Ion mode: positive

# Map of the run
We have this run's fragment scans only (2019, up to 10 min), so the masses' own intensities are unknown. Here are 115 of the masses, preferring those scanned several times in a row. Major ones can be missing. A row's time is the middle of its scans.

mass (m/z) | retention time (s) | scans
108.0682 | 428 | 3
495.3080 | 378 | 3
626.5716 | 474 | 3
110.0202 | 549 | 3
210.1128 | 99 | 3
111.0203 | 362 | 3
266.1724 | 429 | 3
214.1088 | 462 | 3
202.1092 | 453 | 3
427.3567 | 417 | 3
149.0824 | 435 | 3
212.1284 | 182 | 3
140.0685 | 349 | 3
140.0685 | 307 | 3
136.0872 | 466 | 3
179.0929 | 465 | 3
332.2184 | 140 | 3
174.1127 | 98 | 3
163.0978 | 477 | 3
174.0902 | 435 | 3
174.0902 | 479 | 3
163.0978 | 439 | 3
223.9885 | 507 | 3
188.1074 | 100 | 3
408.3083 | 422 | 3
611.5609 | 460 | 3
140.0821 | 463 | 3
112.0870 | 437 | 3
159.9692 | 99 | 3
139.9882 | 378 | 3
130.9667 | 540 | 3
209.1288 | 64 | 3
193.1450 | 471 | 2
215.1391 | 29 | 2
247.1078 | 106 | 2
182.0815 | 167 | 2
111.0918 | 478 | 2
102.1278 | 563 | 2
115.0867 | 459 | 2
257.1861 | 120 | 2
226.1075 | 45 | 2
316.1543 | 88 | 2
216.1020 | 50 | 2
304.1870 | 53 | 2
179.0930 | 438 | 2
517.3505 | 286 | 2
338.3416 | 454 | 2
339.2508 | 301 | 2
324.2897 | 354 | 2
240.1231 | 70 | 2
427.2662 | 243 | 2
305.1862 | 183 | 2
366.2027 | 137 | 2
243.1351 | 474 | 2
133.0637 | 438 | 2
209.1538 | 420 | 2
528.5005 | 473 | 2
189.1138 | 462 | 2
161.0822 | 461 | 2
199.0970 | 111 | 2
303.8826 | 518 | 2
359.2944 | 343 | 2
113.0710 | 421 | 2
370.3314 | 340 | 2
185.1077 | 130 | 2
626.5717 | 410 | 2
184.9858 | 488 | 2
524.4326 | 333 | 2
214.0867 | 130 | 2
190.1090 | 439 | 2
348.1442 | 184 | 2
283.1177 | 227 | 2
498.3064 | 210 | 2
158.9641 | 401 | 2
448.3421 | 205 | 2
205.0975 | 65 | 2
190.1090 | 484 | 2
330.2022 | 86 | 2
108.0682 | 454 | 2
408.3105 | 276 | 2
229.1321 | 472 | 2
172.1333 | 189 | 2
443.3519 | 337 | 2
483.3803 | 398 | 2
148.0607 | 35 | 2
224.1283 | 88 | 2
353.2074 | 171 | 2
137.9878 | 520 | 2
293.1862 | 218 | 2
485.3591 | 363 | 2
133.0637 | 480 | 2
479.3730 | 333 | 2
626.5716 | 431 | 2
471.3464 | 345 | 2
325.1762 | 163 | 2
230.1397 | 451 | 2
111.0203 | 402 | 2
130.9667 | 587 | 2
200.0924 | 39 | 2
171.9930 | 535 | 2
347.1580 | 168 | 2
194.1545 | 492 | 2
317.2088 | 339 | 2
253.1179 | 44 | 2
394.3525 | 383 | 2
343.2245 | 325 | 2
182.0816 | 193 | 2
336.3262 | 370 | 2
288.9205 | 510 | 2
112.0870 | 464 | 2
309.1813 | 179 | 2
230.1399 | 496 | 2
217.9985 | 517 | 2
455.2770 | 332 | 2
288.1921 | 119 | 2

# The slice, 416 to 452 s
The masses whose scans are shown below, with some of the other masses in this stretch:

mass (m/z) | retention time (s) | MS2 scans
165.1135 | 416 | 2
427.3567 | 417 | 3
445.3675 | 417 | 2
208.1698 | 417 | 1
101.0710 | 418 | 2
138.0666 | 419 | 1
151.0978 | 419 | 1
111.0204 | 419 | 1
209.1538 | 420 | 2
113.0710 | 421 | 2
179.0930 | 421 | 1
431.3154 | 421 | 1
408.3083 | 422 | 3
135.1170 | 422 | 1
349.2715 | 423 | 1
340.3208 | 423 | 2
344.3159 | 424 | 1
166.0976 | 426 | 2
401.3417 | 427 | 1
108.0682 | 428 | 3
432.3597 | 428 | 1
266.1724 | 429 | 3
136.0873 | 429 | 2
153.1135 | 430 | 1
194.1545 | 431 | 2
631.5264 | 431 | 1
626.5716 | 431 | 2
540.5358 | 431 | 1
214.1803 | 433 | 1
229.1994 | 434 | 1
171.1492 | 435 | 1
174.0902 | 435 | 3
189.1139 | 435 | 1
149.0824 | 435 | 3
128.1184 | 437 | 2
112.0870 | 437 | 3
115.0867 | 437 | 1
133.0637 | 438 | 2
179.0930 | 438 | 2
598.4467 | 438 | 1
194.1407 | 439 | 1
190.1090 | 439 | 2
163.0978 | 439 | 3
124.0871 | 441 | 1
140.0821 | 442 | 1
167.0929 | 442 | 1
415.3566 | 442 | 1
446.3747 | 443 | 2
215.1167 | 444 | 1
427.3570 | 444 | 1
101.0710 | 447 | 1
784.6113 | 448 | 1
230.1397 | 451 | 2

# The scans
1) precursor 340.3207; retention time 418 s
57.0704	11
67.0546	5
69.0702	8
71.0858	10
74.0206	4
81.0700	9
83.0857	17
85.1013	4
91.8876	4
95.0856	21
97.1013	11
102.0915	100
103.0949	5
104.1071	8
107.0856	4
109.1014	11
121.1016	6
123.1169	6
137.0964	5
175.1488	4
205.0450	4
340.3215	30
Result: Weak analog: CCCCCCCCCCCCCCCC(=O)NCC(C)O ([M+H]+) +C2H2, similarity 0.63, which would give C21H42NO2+. Tentative formulas, best first: C21H42NO2+ 0.87. The first would be C21H41NO2 as [M+H]+. Under C21H42NO2+: assigned product ions: 175.1488 C13H19+, 137.0964 C9H13O+, 123.1169 C9H15+, 121.1016 C9H13+, 109.1014 C8H13+, 107.0856 C8H11+, 104.1071 C5H14NO+, 102.0915 C5H12NO+, 97.1013 C7H13+, 95.0856 C7H11+, 85.1013 C6H13+, 83.0857 C6H11+, 81.0700 C6H9+, 71.0858 C5H11+, 69.0702 C5H9+, 67.0546 C5H7+, 57.0704 C4H9+.

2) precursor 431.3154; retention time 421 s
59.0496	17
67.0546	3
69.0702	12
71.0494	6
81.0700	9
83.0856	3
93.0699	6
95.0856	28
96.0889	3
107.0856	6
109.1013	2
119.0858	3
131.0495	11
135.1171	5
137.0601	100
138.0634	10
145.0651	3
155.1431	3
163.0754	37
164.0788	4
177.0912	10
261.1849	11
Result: Best ion formula, uncertain: C27H43O4+.
Ranked candidates for C27H42O4 [M+H]+: CCCCCC1CC(CCc2ccc(O)c(OC)c2)OC(C=C(C)CCC=C(C)C)O1 49%; other 51%
Fragment ions: 59.0496 = C3H7O+; 69.0702 = C5H9+; 71.0494 = C4H7O+; 81.0700 = C6H9+; 93.0699 = C7H9+; 95.0856 = C7H11+; 107.0856 = C8H11+; 131.0495 = C9H7O+; 135.1171 = C10H15+; 137.0601 = C8H9O2+; 163.0754 = C10H11O2+; 177.0912 = C11H13O2+; 261.1849 = C17H25O2+

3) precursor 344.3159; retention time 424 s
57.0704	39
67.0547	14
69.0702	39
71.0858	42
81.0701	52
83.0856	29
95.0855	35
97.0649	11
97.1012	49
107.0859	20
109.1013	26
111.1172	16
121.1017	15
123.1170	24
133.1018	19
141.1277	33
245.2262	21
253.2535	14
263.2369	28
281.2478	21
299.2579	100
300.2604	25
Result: Ion formula C20H42NO3+; adduct and structure open.
Fragment ions: 57.0704 = C4H9+; 67.0547 = C5H7+; 69.0702 = C5H9+; 71.0858 = C5H11+; 81.0701 = C6H9+; 83.0856 = C6H11+; 95.0855 = C7H11+; 97.0649 = C6H9O+; 97.1012 = C7H13+; 107.0859 = C8H11+; 109.1013 = C8H13+; 111.1172 = C8H15+; 121.1017 = C9H13+; 123.1170 = C9H15+; 133.1018 = C10H13+; 141.1277 = C9H17O+; 245.2262 = C18H29+; 253.2535 = C17H33O+ (C3H9NO2 lost); 263.2369 = C18H31O+; 281.2478 = C18H33O2+; 299.2579 = C18H35O3+ (C2H7N lost)

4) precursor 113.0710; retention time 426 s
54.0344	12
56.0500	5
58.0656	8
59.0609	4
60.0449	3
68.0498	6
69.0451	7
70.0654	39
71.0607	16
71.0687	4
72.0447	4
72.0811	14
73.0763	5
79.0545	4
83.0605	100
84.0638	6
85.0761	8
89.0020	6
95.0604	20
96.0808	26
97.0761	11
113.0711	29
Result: C5H9N2O+; most likely C5H8N2O as [M+H]+. No structure assigned.
Fragment ions: 54.0344 = C3H4N+ (C2H5NO lost); 56.0500 = C3H6N+ (C2H3NO lost); 58.0656 = C3H8N+ (C2HNO lost); 68.0498 = C4H6N+ (CH3NO lost); 69.0451 = C3H5N2+ (C2H4O lost); 70.0654 = C4H8N+ (HNCO lost); 71.0607 = C3H7N2+ (C2H2O lost); 83.0605 = C4H7N2+ (CH2O lost); 85.0761 = C4H9N2+ (CO lost); 95.0604 = C5H7N2+ (H2O lost); 113.0711 = C5H9N2O+ (precursor)

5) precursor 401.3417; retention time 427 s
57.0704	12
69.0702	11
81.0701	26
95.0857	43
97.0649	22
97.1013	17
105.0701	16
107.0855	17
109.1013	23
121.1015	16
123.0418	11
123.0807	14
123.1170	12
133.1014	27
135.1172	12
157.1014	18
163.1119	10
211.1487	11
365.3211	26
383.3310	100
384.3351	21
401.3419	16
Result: Ion formula C27H45O2+; adduct and structure open.
Fragment ions: 57.0704 = C4H9+; 69.0702 = C5H9+; 81.0701 = C6H9+; 95.0857 = C7H11+; 97.0649 = C6H9O+; 97.1013 = C7H13+; 105.0701 = C8H9+; 107.0855 = C8H11+; 109.1013 = C8H13+; 121.1015 = C9H13+; 123.0807 = C8H11O+; 123.1170 = C9H15+; 133.1014 = C10H13+; 135.1172 = C10H15+; 157.1014 = C12H13+; 163.1119 = C11H15O+; 211.1487 = C16H19+; 365.3211 = C27H41+ (2 H2O lost); 383.3310 = C27H43O+ (H2O lost); 401.3419 = C27H45O2+ (precursor)

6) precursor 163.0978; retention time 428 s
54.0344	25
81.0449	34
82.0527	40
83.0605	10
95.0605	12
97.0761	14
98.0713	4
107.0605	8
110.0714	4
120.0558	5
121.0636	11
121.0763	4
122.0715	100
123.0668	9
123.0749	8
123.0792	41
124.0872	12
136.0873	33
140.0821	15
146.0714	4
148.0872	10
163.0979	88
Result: Ion formula C8H11N4+; adduct and structure open.
Fragment ions: 54.0344 = C3H4N+; 81.0449 = C4H5N2+ (C4H6N2 lost); 83.0605 = C4H7N2+ (C4H4N2 lost); 95.0605 = C5H7N2+ (C3H4N2 lost); 97.0761 = C5H9N2+ (C3H2N2 lost); 107.0605 = C6H7N2+ (C2H4N2 lost); 110.0714 = C5H8N3+ (C3H3N lost); 120.0558 = C6H6N3+ (C2H5N lost); 121.0636 = C6H7N3+•; 121.0763 = C7H9N2+ (CH2N2 lost); 122.0715 = C6H8N3+ (C2H3N lost); 123.0668 = C5H7N4+ (C3H4 lost); 123.0792 = C6H9N3+•; 124.0872 = C6H10N3+ (C2HN lost); 136.0873 = C7H10N3+ (HCN lost); 163.0979 = C8H11N4+ (precursor)

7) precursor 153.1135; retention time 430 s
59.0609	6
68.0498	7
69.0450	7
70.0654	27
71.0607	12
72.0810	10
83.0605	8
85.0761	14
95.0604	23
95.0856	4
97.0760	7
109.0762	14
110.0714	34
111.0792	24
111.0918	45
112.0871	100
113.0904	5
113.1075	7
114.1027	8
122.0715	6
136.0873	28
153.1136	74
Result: Ion formula C7H13N4+; adduct and structure open.
Fragment ions: 59.0609 = C2H7N2+ (C5H6N2 lost); 68.0498 = C4H6N+ (C3H7N3 lost); 69.0450 = C3H5N2+ (C4H8N2 lost); 70.0654 = C4H8N+ (C3H5N3 lost); 71.0607 = C3H7N2+ (C4H6N2 lost); 72.0810 = C4H10N+ (C3H3N3 lost); 83.0605 = C4H7N2+ (C3H6N2 lost); 85.0761 = C4H9N2+ (C3H4N2 lost); 95.0604 = C5H7N2+ (C2H6N2 lost); 97.0760 = C5H9N2+ (C2H4N2 lost); 109.0762 = C6H9N2+ (CH4N2 lost); 110.0714 = C5H8N3+ (C2H5N lost); 111.0918 = C6H11N2+ (CH2N2 lost); 112.0871 = C5H10N3+ (C2H3N lost); 113.1075 = C6H13N2+ (CN2 lost); 114.1027 = C5H12N3+ (C2HN lost); 122.0715 = C6H8N3+ (CH5N lost); 136.0873 = C7H10N3+ (NH3 lost); 153.1136 = C7H13N4+ (precursor)

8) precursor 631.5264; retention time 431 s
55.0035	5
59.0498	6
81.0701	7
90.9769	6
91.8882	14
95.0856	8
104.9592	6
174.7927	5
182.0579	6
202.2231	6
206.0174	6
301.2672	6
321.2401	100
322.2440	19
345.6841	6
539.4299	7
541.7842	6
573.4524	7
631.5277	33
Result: Small ions: 95.0856 C7H11+, 81.0701 C6H9+, 59.0498 C3H7O+.

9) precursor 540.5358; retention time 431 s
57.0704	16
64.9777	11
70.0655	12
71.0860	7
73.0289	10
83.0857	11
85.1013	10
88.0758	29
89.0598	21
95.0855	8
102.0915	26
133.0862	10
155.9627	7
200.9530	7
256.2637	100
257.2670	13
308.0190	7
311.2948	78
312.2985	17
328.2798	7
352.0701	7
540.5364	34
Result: Ion formula C34H70NO3+; adduct and structure open.
Ranked candidates for C34H69NO3 [M+H]+: 2-[dodecyl(2-hydroxyethyl)amino]ethyl octadecanoate, CCCCCCCCCCCCCCCCCC(=O)OCCN(CCO)CCCCCCCCCCCC 14%; other 86%
Fragment ions: 57.0704 = C4H9+; 70.0655 = C4H8N+; 71.0860 = C5H11+; 73.0289 = C3H5O2+; 83.0857 = C6H11+; 85.1013 = C6H13+; 88.0758 = C4H10NO+; 95.0855 = C7H11+; 102.0915 = C5H12NO+; 256.2637 = C16H34NO+; 311.2948 = C20H39O2+; 540.5364 = C34H70NO3+ (precursor)

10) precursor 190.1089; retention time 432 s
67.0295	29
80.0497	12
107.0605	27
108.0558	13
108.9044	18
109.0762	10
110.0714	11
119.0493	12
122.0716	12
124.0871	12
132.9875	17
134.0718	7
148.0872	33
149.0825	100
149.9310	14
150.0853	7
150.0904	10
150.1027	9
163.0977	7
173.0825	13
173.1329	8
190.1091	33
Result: Ion formula C9H12N5+; adduct and structure open.
Fragment ions: 67.0295 = C3H3N2+; 80.0497 = C5H6N+; 107.0605 = C6H7N2+ (C3H5N3 lost); 108.0558 = C5H6N3+ (C4H6N2 lost); 109.0762 = C6H9N2+ (C3H3N3 lost); 110.0714 = C5H8N3+ (C4H4N2 lost); 122.0716 = C6H8N3+ (C3H4N2 lost); 124.0871 = C6H10N3+ (C3H2N2 lost); 134.0718 = C7H8N3+ (C2H4N2 lost); 148.0872 = C8H10N3+ (CH2N2 lost); 149.0825 = C7H9N4+ (C2H3N lost); 150.1027 = C8H12N3+ (CN2 lost); 163.0977 = C8H11N4+ (HCN lost); 173.0825 = C9H9N4+ (NH3 lost); 190.1091 = C9H12N5+ (precursor)

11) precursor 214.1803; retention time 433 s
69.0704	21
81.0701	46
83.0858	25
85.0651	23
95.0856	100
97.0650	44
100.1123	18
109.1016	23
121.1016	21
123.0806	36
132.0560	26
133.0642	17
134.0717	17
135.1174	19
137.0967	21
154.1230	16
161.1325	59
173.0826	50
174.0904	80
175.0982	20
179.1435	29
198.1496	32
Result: Ion formula C12H24NO2+; adduct and structure open.
Fragment ions: 69.0704 = C5H9+; 81.0701 = C6H9+; 83.0858 = C6H11+; 85.0651 = C5H9O+; 95.0856 = C7H11+; 97.0650 = C6H9O+; 109.1016 = C8H13+; 121.1016 = C9H13+; 135.1174 = C10H15+; 137.0967 = C9H13O+; 154.1230 = C9H16NO+ (C3H8O lost); 161.1325 = C12H17+ (2 H2O + NH3 lost); 179.1435 = C12H19O+ (H2O + NH3 lost); 198.1496 = C11H20NO2+ (CH4 lost)

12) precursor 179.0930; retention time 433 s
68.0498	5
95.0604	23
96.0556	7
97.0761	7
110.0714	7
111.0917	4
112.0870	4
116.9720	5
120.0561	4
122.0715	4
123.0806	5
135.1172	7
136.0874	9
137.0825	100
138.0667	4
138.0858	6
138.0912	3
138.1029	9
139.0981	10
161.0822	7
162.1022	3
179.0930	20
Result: Ion formula C8H11N4O+; adduct and structure open.
Fragment ions: 68.0498 = C4H6N+; 95.0604 = C5H7N2+ (C3H4N2O lost); 96.0556 = C4H6N3+ (C4H5NO lost); 97.0761 = C5H9N2+ (C3H2N2O lost); 110.0714 = C5H8N3+ (C3H3NO lost); 112.0870 = C5H10N3+ (C3HNO lost); 120.0561 = C6H6N3+ (C2H5NO lost); 136.0874 = C7H10N3+ (HNCO lost); 137.0825 = C6H9N4+ (C2H2O lost); 161.0822 = C8H9N4+ (H2O lost); 179.0930 = C8H11N4O+ (precursor)

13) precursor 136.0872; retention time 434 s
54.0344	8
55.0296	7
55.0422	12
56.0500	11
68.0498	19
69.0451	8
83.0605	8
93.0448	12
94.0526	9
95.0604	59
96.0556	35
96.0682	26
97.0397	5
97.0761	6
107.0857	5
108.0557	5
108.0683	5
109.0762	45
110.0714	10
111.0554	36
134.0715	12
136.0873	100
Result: Ion formula C7H10N3+; adduct and structure open.
Fragment ions: 54.0344 = C3H4N+ (C4H6N2 lost); 55.0296 = C2H3N2+ (C5H7N lost); 56.0500 = C3H6N+ (C4H4N2 lost); 68.0498 = C4H6N+ (C3H4N2 lost); 69.0451 = C3H5N2+ (C4H5N lost); 83.0605 = C4H7N2+ (C3H3N lost); 93.0448 = C5H5N2+ (C2H5N lost); 94.0526 = C5H6N2+•; 95.0604 = C5H7N2+ (C2H3N lost); 96.0556 = C4H6N3+ (C3H4 lost); 97.0761 = C5H9N2+ (C2HN lost); 108.0557 = C5H6N3+ (C2H4 lost); 109.0762 = C6H9N2+ (HCN lost); 110.0714 = C5H8N3+ (C2H2 lost); 136.0873 = C7H10N3+ (precursor)

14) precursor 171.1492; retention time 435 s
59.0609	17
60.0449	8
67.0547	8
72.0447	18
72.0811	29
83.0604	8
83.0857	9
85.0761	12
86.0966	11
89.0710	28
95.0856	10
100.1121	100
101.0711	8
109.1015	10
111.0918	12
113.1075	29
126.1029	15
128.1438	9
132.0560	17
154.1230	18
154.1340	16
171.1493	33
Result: C9H19N2O+; most likely C9H18N2O as [M+H]+. No structure assigned.
Fragment ions: 59.0609 = C2H7N2+; 60.0449 = C2H6NO+; 67.0547 = C5H7+; 72.0447 = C3H6NO+ (C6H13N lost); 72.0811 = C4H10N+ (C5H9NO lost); 83.0604 = C4H7N2+ (C5H12O lost); 83.0857 = C6H11+ (C3H8N2O lost); 85.0761 = C4H9N2+ (C5H10O lost); 86.0966 = C5H12N+ (C4H7NO lost); 89.0710 = C3H9N2O+ (C6H10 lost); 95.0856 = C7H11+ (C2H8N2O lost); 100.1121 = C6H14N+ (C3H5NO lost); 101.0711 = C4H9N2O+ (C5H10 lost); 109.1015 = C8H13+ (CH6N2O lost); 111.0918 = C6H11N2+ (C3H8O lost); 113.1075 = C6H13N2+ (C3H6O lost); 128.1438 = C8H18N+ (HNCO lost); 154.1230 = C9H16NO+ (NH3 lost); 171.1493 = C9H19N2O+ (precursor)

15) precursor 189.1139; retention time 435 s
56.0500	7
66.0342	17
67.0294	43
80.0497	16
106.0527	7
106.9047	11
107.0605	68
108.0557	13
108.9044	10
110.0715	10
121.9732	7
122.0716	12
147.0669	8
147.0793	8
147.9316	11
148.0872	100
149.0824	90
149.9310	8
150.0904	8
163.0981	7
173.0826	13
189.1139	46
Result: Best ion formula, uncertain: C10H13N4+.
Fragment ions: 56.0500 = C3H6N+; 66.0342 = C4H4N+; 67.0294 = C3H3N2+; 80.0497 = C5H6N+; 107.0605 = C6H7N2+ (C4H6N2 lost); 108.0557 = C5H6N3+ (C5H7N lost); 110.0715 = C5H8N3+ (C5H5N lost); 122.0716 = C6H8N3+ (C4H5N lost); 147.0669 = C7H7N4+ (C3H6 lost); 148.0872 = C8H10N3+ (C2H3N lost); 149.0824 = C7H9N4+ (C3H4 lost); 163.0981 = C8H11N4+ (C2H2 lost); 173.0826 = C9H9N4+ (CH4 lost); 189.1139 = C10H13N4+ (precursor)

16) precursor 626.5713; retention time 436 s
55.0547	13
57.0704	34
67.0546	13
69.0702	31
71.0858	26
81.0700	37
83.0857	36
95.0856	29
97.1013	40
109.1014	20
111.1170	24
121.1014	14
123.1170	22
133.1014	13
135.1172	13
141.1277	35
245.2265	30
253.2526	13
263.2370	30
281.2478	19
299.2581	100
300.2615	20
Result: Best ion formula, uncertain: C38H76NO5+.
Fragment ions: 55.0547 = C4H7+; 57.0704 = C4H9+; 67.0546 = C5H7+; 69.0702 = C5H9+; 71.0858 = C5H11+; 81.0700 = C6H9+; 83.0857 = C6H11+; 95.0856 = C7H11+; 97.1013 = C7H13+; 109.1014 = C8H13+; 111.1170 = C8H15+; 121.1014 = C9H13+; 123.1170 = C9H15+; 133.1014 = C10H13+; 135.1172 = C10H15+; 141.1277 = C9H17O+; 245.2265 = C18H29+; 253.2526 = C17H33O+; 263.2370 = C18H31O+; 281.2478 = C18H33O2+; 299.2581 = C18H35O3+

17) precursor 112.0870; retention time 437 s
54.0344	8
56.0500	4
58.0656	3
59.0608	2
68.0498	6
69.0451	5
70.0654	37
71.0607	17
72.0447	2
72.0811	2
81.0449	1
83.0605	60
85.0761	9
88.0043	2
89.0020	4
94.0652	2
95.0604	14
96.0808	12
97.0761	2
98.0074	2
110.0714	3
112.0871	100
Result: Ion formula C5H10N3+; adduct and structure open.
Fragment ions: 54.0344 = C3H4N+ (C2H6N2 lost); 56.0500 = C3H6N+ (C2H4N2 lost); 58.0656 = C3H8N+ (C2H2N2 lost); 68.0498 = C4H6N+ (CH4N2 lost); 69.0451 = C3H5N2+ (C2H5N lost); 70.0654 = C4H8N+ (CH2N2 lost); 71.0607 = C3H7N2+ (C2H3N lost); 83.0605 = C4H7N2+ (CH3N lost); 85.0761 = C4H9N2+ (HCN lost); 95.0604 = C5H7N2+ (NH3 lost); 112.0871 = C5H10N3+ (precursor)

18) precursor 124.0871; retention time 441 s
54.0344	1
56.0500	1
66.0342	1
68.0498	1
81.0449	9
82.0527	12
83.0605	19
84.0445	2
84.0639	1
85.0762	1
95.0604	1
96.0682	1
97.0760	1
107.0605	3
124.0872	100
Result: Ion formula C6H10N3+; adduct and structure open.
Fragment ions: 54.0344 = C3H4N+ (C3H6N2 lost); 68.0498 = C4H6N+ (C2H4N2 lost); 81.0449 = C4H5N2+ (C2H5N lost); 83.0605 = C4H7N2+ (C2H3N lost); 95.0604 = C5H7N2+ (CH3N lost); 97.0760 = C5H9N2+ (HCN lost); 107.0605 = C6H7N2+ (NH3 lost); 124.0872 = C6H10N3+ (precursor)

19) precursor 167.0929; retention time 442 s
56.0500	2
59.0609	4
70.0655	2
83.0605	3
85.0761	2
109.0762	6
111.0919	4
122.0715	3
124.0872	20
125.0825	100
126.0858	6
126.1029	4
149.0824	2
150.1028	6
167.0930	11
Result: C7H11N4O+; most likely C7H10N4O as [M+H]+. No structure assigned. Likely class: Organonitrogen compounds.
Ranked candidates for C7H10N4O [M+H]+: CC(=O)Nc1nc(C)nc(C)n1 (in silico) 6%; CC(=O)Nc1nnc(C)c(C)n1 (in silico) 5%; N-[6-(methylamino)pyrimidin-4-yl]acetamide, CNc1cc(NC(C)=O)ncn1 4%; other 85%
Fragment ions: 109.0762 = C6H9N2+ (CH2N2O lost); 124.0872 = C6H10N3+ (HNCO lost); 125.0825 = C5H9N4+ (C2H2O lost); 167.0930 = C7H11N4O+ (precursor)

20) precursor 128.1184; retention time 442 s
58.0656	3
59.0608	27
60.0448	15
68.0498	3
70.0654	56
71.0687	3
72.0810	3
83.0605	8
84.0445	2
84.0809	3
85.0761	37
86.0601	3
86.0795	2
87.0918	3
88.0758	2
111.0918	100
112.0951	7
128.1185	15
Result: Ion formula C6H14N3+; adduct and structure open.
Ranked candidates for C6H13N3 [M+H]+: 2-(2-methyl-4,5-dihydroimidazol-1-yl)ethanamine, CC1=NCCN1CCN 10%; other 90%
Fragment ions: 59.0608 = C2H7N2+ (C4H7N lost); 70.0654 = C4H8N+ (C2H6N2 lost); 83.0605 = C4H7N2+ (C2H7N lost); 85.0761 = C4H9N2+ (C2H5N lost); 111.0918 = C6H11N2+ (NH3 lost); 128.1185 = C6H14N3+ (precursor)

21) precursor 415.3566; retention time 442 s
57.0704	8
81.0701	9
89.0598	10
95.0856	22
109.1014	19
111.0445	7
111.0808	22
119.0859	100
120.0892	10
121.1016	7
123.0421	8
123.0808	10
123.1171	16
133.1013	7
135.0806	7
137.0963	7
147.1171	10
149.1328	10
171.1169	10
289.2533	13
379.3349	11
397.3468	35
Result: Ion formula C28H47O2+; adduct and structure open.
Fragment ions: 57.0704 = C4H9+; 81.0701 = C6H9+; 95.0856 = C7H11+; 109.1014 = C8H13+; 111.0445 = C6H7O2+; 111.0808 = C7H11O+; 119.0859 = C9H11+; 121.1016 = C9H13+; 123.0808 = C8H11O+; 123.1171 = C9H15+; 133.1013 = C10H13+; 135.0806 = C9H11O+; 137.0963 = C9H13O+; 147.1171 = C11H15+; 149.1328 = C11H17+; 171.1169 = C13H15+; 289.2533 = C20H33O+; 397.3468 = C28H45O+ (H2O lost)

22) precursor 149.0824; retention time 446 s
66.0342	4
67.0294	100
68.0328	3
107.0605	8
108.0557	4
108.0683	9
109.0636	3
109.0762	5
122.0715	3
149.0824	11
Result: Ion formula C7H9N4+; adduct and structure open.
Fragment ions: 67.0294 = C3H3N2+ (C4H6N2 lost); 107.0605 = C6H7N2+ (CH2N2 lost); 108.0557 = C5H6N3+ (C2H3N lost); 109.0762 = C6H9N2+ (CN2 lost); 149.0824 = C7H9N4+ (precursor)

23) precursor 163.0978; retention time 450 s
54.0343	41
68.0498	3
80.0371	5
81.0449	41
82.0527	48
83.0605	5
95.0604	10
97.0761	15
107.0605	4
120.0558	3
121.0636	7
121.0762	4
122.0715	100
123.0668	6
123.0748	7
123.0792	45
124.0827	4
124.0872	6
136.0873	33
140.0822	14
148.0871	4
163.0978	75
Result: Ion formula C8H11N4+; adduct and structure open.
Fragment ions: 54.0343 = C3H4N+; 81.0449 = C4H5N2+ (C4H6N2 lost); 83.0605 = C4H7N2+ (C4H4N2 lost); 95.0604 = C5H7N2+ (C3H4N2 lost); 97.0761 = C5H9N2+ (C3H2N2 lost); 121.0762 = C7H9N2+ (CH2N2 lost); 122.0715 = C6H8N3+ (C2H3N lost); 123.0668 = C5H7N4+ (C3H4 lost); 123.0792 = C6H9N3+•; 124.0872 = C6H10N3+ (C2HN lost); 136.0873 = C7H10N3+ (HCN lost); 163.0978 = C8H11N4+ (precursor)

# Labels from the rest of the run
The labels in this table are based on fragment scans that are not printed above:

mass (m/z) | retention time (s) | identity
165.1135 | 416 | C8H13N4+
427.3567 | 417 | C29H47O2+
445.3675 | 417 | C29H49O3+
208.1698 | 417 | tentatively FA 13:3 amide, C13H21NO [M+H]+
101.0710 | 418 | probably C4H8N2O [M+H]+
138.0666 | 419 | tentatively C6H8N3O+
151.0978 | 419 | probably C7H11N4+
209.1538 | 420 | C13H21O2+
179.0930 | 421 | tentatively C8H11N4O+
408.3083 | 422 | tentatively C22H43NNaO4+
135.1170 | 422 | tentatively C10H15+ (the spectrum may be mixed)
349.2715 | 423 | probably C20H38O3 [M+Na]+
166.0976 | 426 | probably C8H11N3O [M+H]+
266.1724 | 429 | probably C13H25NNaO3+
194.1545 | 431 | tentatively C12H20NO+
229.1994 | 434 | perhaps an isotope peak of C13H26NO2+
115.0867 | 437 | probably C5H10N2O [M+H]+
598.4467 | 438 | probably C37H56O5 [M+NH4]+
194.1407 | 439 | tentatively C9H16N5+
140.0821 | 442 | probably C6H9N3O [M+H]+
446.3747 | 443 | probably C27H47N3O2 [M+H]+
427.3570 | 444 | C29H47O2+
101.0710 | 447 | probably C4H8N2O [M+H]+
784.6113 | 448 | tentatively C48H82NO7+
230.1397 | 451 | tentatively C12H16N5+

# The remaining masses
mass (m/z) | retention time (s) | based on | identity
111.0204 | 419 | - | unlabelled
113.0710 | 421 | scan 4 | probably C5H8N2O [M+H]+
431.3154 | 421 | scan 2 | tentatively C27H43O4+
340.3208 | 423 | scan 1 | unlabelled
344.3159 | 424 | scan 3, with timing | probably [M+NH4]+ of the molecule that gives 349.2715 (C20H38O3)
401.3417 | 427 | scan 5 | C27H45O2+
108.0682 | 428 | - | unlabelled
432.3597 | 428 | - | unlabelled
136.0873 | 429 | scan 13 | C7H10N3+
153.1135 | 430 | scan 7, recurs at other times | C7H13N4+ (perhaps background, or a peak's tail)
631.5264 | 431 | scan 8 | unlabelled
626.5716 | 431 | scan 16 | tentatively C38H76NO5+
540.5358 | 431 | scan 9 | C34H70NO3+
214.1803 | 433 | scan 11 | C12H24NO2+
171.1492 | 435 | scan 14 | probably C9H18N2O [M+H]+
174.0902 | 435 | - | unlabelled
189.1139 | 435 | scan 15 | tentatively C10H13N4+
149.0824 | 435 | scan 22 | C7H9N4+
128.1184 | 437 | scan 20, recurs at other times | C6H14N3+ (perhaps background, or a peak's tail)
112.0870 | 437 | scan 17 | C5H10N3+
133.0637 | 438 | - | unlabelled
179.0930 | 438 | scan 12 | C8H11N4O+
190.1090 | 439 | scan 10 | C9H12N5+
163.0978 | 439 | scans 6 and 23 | C8H11N4+
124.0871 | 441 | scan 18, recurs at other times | C6H10N3+ (perhaps background, or a peak's tail)
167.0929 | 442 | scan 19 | probably C7H10N4O [M+H]+
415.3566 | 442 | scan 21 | C28H47O2+
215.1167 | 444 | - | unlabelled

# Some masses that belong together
- At 423 s, 2 masses probably come from one molecule, C20H38O3: 349.2715 [M+Na]+ and 344.3159 [M+NH4]+.